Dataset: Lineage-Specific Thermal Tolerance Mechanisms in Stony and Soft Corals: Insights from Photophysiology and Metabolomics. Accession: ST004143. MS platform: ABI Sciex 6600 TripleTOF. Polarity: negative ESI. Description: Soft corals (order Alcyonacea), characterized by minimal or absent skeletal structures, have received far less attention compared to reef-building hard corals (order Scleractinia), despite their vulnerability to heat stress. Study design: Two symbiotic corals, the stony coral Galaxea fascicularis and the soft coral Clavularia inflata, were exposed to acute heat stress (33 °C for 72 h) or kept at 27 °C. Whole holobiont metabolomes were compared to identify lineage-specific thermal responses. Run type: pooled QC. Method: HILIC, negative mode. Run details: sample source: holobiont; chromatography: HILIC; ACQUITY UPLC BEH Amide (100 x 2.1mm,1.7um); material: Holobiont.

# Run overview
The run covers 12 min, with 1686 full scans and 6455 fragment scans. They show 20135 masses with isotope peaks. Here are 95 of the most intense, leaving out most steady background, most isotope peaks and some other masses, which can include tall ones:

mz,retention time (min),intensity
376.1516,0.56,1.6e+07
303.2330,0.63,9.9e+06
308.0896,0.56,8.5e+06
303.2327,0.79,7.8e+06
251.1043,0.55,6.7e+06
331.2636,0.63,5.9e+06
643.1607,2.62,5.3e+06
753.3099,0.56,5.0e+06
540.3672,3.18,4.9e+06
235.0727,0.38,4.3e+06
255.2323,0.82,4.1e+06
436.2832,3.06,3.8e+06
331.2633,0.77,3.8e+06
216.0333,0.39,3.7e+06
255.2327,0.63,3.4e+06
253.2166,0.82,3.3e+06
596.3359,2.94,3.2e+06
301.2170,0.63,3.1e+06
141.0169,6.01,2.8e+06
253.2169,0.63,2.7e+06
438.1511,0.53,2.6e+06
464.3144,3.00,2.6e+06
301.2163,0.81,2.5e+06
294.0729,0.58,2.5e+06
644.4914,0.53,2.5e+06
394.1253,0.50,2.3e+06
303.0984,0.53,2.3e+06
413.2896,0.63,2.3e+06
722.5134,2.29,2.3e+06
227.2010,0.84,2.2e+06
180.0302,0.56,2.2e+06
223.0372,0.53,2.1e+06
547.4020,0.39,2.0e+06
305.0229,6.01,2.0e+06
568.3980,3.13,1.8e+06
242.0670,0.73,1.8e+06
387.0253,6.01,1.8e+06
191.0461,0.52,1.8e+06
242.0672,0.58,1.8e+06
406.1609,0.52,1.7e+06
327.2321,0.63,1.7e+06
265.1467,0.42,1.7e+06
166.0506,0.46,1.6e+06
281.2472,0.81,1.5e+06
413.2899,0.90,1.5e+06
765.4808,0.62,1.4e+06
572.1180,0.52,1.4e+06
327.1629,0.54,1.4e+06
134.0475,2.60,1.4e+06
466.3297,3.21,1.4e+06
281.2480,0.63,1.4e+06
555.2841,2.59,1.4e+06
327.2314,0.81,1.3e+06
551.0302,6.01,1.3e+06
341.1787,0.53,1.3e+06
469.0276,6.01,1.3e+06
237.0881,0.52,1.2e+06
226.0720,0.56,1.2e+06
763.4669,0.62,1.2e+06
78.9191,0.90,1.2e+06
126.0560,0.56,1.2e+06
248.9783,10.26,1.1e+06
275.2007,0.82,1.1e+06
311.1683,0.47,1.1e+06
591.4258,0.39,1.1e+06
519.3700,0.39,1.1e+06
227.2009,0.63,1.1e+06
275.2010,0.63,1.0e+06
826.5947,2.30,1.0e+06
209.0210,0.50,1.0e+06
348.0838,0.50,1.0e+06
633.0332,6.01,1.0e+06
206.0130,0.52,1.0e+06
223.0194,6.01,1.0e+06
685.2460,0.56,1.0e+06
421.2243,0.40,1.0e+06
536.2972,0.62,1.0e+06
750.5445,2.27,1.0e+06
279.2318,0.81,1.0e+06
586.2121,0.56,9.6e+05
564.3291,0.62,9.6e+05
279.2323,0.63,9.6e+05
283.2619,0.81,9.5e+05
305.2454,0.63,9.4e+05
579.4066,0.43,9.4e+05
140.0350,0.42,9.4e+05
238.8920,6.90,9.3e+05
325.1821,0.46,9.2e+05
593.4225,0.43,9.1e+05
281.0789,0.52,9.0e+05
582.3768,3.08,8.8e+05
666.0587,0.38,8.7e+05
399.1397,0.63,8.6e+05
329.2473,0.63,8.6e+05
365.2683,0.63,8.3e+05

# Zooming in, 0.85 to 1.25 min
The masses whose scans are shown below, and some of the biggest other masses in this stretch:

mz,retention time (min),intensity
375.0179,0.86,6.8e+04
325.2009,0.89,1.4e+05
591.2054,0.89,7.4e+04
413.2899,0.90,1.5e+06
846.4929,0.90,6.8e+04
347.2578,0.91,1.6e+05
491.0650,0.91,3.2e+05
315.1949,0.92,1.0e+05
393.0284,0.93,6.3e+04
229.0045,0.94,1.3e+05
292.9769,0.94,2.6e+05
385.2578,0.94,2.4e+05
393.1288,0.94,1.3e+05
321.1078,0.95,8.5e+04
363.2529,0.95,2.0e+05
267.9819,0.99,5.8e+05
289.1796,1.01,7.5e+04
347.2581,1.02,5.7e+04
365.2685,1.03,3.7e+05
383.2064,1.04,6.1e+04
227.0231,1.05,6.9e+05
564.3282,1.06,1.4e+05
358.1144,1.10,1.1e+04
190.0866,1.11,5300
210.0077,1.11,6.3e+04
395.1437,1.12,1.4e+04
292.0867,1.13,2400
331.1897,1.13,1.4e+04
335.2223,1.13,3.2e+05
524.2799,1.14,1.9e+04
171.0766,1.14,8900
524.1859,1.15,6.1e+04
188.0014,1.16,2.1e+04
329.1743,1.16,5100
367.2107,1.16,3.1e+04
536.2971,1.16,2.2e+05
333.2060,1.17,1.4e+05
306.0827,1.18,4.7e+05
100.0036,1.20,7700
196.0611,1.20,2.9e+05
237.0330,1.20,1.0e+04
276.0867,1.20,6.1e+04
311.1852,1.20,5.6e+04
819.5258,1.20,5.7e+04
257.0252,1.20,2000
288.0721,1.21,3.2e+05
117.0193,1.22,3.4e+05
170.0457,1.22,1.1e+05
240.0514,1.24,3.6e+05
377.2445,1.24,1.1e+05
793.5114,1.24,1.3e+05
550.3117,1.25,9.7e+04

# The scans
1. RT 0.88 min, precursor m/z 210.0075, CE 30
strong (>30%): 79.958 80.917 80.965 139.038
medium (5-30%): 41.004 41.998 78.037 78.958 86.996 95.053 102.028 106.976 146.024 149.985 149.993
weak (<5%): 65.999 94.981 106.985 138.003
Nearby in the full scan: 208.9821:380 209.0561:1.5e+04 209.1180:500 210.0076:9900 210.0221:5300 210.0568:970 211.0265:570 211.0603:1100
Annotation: The ion is C5H8NO6S-. A better scan would help confirm this.
Fragment ions: 41.004: C2HO-; 41.998: CNO-; 78.037: C2H8NS-; 80.965: HO3S-

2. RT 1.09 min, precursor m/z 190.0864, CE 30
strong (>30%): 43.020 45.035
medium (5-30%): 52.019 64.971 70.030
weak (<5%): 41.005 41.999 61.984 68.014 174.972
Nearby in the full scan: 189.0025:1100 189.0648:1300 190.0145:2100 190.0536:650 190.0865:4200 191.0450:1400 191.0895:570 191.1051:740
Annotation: The ion is best explained as C11H12NO2-.
Fragment ions: 43.020: C2H3O-; 45.035: C2H5O-; 52.019: C3H2N-; 70.030: C3H4NO-

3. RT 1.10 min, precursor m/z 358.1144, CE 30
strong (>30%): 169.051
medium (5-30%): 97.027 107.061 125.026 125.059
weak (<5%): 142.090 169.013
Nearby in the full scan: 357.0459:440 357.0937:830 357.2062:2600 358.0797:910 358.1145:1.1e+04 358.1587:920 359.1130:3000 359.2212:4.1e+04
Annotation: Not annotated.

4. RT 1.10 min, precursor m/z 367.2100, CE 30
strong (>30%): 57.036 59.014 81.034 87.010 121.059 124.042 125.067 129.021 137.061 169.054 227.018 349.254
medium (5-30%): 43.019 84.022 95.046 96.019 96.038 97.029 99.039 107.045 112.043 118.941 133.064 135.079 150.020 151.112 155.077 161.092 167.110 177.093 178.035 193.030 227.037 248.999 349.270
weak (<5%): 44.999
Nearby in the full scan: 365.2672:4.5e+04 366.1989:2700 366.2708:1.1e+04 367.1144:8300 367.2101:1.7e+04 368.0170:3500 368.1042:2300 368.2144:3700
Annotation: The ion is C20H31O6-. A better scan would help confirm this. Some main peaks are unassigned, so the spectrum may be mixed.

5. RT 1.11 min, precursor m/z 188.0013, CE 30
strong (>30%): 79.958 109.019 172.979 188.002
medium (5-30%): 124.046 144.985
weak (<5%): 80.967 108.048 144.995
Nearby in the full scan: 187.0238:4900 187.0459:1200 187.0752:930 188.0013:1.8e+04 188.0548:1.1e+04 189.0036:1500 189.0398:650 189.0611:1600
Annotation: Likely formula C6H7NO4S ([M-H]-, ion C6H6NO4S-).
Ranked candidates for C6H7NO4S [M-H]-: 5-methoxypyridine-3-sulfonic acid, COc1cncc(S(=O)(=O)O)c1, p=0.22; 6-methoxypyridine-3-sulfonic acid, COc1ccc(S(=O)(=O)O)cn1, p=0.17; other, p=0.61
Fragment ions: 80.967: HO3S-; 188.002: C6H6NO4S- (precursor)

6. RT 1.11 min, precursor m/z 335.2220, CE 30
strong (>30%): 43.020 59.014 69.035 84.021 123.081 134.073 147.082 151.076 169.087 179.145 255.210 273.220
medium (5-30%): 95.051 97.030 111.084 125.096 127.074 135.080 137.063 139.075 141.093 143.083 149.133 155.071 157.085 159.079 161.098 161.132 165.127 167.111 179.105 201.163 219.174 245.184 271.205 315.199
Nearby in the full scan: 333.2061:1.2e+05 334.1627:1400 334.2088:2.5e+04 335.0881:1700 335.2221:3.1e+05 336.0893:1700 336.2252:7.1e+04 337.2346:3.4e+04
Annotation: Tentatively the lipid FA 20:4;O2 (C20H32O4, [M-H]-).
Fragment ions: 43.020: C2H3O-; 59.014: C2H3O2-; 69.035: C4H5O-; 95.051: C6H7O-; 97.030: C5H5O2-; 123.081: C8H11O-; 125.096: C8H13O-; 135.080: C9H11O-; 139.075: C8H11O2-; 141.093: C8H13O2-; 147.082: C10H11O-; 149.133: C11H17-; 151.076: C9H11O2-; 155.071: C8H11O3-; 161.098: C11H13O-; 161.132: C12H17-; 165.127: C11H17O-; 169.087: C9H13O3-; 179.145: C12H19O-; 219.174: C15H23O-; 255.210: C19H27- (loss of CH4O4); 271.205: C19H27O- (loss of CH2O2 + H2O)

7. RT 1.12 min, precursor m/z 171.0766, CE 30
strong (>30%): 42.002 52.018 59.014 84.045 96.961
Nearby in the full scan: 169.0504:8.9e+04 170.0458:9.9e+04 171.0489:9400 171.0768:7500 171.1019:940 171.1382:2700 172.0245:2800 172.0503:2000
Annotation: The ion is C7H11N2O3-.
Fragment ions: 52.018: C3H2N-; 59.014: C2H3O2-; 84.045: C4H6NO- (loss of C3H5NO2)

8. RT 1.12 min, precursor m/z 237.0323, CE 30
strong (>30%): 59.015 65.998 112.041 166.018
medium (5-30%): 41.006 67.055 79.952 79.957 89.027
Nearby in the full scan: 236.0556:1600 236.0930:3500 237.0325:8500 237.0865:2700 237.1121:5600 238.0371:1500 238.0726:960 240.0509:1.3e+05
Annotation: Tentative formulas, best first: C10H9N2O3S- 0.59. The first would be C10H10N2O3S as [M-H]-. Assuming C10H9N2O3S-: assigned product ions: 112.041 C5H6NO2-, 65.998 C3NO-, 59.015 C2H3O2-. The spectrum may be mixed.

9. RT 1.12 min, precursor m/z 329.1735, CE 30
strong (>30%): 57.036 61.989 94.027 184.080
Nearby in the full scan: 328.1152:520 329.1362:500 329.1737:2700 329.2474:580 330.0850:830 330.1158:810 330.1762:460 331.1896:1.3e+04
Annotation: Tentative composition C20H25O4-. A better scan would help confirm this.
Fragment ions: 57.036: C3H5O-

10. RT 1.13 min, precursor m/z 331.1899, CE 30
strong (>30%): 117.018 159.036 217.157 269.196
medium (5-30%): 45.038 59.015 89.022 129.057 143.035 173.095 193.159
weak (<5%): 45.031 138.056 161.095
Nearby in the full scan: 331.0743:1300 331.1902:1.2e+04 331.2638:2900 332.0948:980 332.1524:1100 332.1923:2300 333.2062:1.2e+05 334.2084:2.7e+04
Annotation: Tentative composition C20H27O4-. A better scan would help confirm this. Some main peaks are unassigned, so the spectrum may be mixed.

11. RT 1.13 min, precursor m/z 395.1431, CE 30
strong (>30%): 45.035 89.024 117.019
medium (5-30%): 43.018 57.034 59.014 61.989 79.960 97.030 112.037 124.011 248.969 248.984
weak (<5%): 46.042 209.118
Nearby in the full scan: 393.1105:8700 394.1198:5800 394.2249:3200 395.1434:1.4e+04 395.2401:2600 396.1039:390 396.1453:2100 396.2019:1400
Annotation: By mass alone: 89.024 C3H5O3-, 59.014 C2H3O2-, 57.034 C3H5O-, 45.035 C2H5O-, 43.018 C2H3O-. Tentative formulas, best first: C18H23N2O8- 0.14.

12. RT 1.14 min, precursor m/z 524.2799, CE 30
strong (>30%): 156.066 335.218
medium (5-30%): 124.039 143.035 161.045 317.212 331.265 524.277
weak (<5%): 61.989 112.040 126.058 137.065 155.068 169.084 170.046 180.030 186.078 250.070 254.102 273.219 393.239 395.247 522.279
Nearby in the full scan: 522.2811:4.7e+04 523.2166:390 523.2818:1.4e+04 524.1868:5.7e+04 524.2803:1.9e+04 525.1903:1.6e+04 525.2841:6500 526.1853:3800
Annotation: Tentative formulas, best first: C26H42N3O6S- 0.10. The spectrum may be mixed.

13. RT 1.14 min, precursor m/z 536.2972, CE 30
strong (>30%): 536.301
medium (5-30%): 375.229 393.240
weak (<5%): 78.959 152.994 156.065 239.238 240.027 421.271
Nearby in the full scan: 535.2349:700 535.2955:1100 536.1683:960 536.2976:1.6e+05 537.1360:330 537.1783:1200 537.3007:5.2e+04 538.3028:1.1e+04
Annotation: Likely formula C25H48NO9P ([M-H]-, ion C25H47NO9P-).
Fragment ions: 78.959: O3P-; 375.229: C19H36O5P-; 393.240: C19H38O6P-; 421.271: C21H42O6P-; 536.301: C25H47NO9P- (precursor)

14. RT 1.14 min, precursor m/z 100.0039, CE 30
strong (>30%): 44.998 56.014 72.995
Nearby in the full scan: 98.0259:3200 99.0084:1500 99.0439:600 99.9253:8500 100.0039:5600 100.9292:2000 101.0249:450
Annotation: Likely formula C3H3NO3 ([M-H]-, ion C3H2NO3-). The spectrum may be mixed.
Ranked candidates for C3H3NO3 [M-H]-: 2-imino-3-oxopropanoic acid, N=C(C=O)C(=O)O, p=0.11; 3-oxoaziridine-2-carboxylic acid, O=C(O)C1NC1=O, p=0.09; 2-cyano-2-hydroxyacetic acid, N#CC(O)C(=O)O (in silico), p=0.07; other, p=0.73
Fragment ions: 44.998: CHO2- (loss of C2HNO); 56.014: C2H2NO- (loss of CO2)

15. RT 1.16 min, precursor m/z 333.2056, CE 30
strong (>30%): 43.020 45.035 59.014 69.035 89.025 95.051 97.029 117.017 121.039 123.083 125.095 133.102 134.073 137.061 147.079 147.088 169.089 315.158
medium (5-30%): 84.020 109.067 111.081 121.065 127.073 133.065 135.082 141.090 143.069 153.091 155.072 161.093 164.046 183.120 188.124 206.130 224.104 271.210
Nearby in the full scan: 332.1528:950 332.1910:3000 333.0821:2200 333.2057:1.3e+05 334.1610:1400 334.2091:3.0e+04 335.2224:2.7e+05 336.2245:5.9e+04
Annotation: Tentative composition C20H29O4-.
Fragment ions: 43.020: C2H3O-; 45.035: C2H5O-; 59.014: C2H3O2-; 69.035: C4H5O-; 89.025: C3H5O3-; 95.051: C6H7O-; 97.029: C5H5O2-; 111.081: C7H11O-; 121.065: C8H9O-; 123.083: C8H11O-; 133.065: C9H9O-; 133.102: C10H13-; 135.082: C9H11O-; 137.061: C8H9O2-; 153.091: C9H13O2-; 155.072: C8H11O3-

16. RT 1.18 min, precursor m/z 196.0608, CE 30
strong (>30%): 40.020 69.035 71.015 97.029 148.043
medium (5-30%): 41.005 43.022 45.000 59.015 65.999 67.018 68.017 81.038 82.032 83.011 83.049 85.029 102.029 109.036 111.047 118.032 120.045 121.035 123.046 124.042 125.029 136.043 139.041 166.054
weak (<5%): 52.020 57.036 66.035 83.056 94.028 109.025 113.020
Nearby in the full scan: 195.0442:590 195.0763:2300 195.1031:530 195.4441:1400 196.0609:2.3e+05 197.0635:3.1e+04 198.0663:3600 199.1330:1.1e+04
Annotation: The ion is C9H10NO4-.
Fragment ions: 40.020: C2H2N-; 59.015: C2H3O2-; 65.999: C3NO-; 67.018: C4H3O-; 69.035: C4H5O-; 71.015: C3H3O2-; 85.029: C4H5O2-; 94.028: C5H4NO-; 97.029: C5H5O2- (loss of C4H5NO2); 120.045: C7H6NO- (loss of C2H4O3); 123.046: C7H7O2- (loss of C2H3NO2); 139.041: C7H7O3- (loss of C2H3NO)

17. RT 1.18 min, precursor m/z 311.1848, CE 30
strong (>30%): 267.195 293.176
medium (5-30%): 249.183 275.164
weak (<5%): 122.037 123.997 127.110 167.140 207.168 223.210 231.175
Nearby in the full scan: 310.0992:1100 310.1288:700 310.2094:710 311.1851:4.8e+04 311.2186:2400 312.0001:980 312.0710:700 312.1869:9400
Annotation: Likely formula C17H28O5 ([M-H]-, ion C17H27O5-).
Ranked candidates for C17H28O5 [M-H]-: 11-(2-hydroxy-3,4-dimethyl-5-oxofuran-2-yl)undecanoic acid, CC1=C(C)C(O)(CCCCCCCCCCC(=O)O)OC1=O, p=0.35; other, p=0.65
Fragment ions: 267.195: C16H27O3- (loss of CO2); 275.164: C17H23O3- (loss of 2 H2O); 293.176: C17H25O4- (loss of H2O)

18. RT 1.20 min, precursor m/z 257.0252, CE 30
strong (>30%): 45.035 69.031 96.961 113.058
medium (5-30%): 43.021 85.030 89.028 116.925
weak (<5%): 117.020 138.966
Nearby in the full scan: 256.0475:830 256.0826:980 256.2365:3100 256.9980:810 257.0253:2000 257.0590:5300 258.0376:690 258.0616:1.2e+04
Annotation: By mass alone: 85.030 C4H5O2-, 45.035 C2H5O-. The spectrum may be mixed.

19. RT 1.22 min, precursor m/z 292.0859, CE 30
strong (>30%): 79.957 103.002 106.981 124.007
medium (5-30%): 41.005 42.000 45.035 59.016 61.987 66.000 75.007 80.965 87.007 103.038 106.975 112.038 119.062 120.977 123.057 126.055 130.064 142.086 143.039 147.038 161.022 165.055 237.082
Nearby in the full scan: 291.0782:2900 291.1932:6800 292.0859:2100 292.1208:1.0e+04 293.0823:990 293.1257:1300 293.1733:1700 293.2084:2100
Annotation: Tentative composition C11H18NO6S-. The spectrum may be mixed.
Fragment ions: 41.005: C2HO-; 42.000: CNO-; 45.035: C2H5O-; 66.000: C3NO-; 80.965: HO3S-; 87.007: C3H3O3-; 106.981: C2H3O3S-; 124.007: C2H6NO3S-; 126.055: C6H8NO2-; 142.086: C7H12NO2-; 165.055: C9H9O3-; 237.082: C9H17O5S- (loss of C2HNO)

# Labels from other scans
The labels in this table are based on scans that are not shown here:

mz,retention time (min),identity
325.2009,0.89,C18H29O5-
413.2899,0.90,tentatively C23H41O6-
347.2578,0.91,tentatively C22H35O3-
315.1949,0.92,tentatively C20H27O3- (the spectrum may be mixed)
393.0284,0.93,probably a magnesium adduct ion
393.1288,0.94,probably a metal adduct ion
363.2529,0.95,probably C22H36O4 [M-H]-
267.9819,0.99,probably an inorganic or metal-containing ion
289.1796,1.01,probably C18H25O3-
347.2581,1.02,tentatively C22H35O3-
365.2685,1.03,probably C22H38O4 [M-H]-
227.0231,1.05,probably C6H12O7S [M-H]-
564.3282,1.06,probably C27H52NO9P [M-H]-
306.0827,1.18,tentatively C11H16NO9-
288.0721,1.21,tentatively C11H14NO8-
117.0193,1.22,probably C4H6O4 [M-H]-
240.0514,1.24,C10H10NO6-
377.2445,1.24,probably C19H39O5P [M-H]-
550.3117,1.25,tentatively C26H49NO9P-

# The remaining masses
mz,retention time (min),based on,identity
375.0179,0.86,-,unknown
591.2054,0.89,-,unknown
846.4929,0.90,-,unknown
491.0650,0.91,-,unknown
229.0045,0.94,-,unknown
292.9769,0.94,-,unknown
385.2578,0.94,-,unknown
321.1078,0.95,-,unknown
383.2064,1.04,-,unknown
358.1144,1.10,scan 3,unknown
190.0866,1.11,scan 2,C11H12NO2-
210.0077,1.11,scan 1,probably C5H8NO6S-
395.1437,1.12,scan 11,unknown
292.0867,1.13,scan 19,tentatively C11H18NO6S- (the spectrum may be mixed)
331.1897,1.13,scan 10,tentatively C20H27O4- (the spectrum may be mixed)
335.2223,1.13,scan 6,"tentatively FA 20:4;O2, C20H32O4 [M-H]-"
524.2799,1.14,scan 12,unknown
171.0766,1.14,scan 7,C7H11N2O3-
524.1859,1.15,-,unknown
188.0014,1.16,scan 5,probably C6H7NO4S [M-H]-
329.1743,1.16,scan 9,tentatively C20H25O4-
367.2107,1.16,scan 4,probably C20H31O6- (the spectrum may be mixed)
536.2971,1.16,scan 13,probably C25H48NO9P [M-H]-
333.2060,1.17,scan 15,tentatively C20H29O4-
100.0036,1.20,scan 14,probably C3H3NO3 [M-H]- (the spectrum may be mixed)
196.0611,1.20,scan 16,C9H10NO4-
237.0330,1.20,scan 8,unknown
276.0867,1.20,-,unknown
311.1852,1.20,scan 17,probably C17H28O5 [M-H]-
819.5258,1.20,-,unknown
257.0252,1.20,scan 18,unknown
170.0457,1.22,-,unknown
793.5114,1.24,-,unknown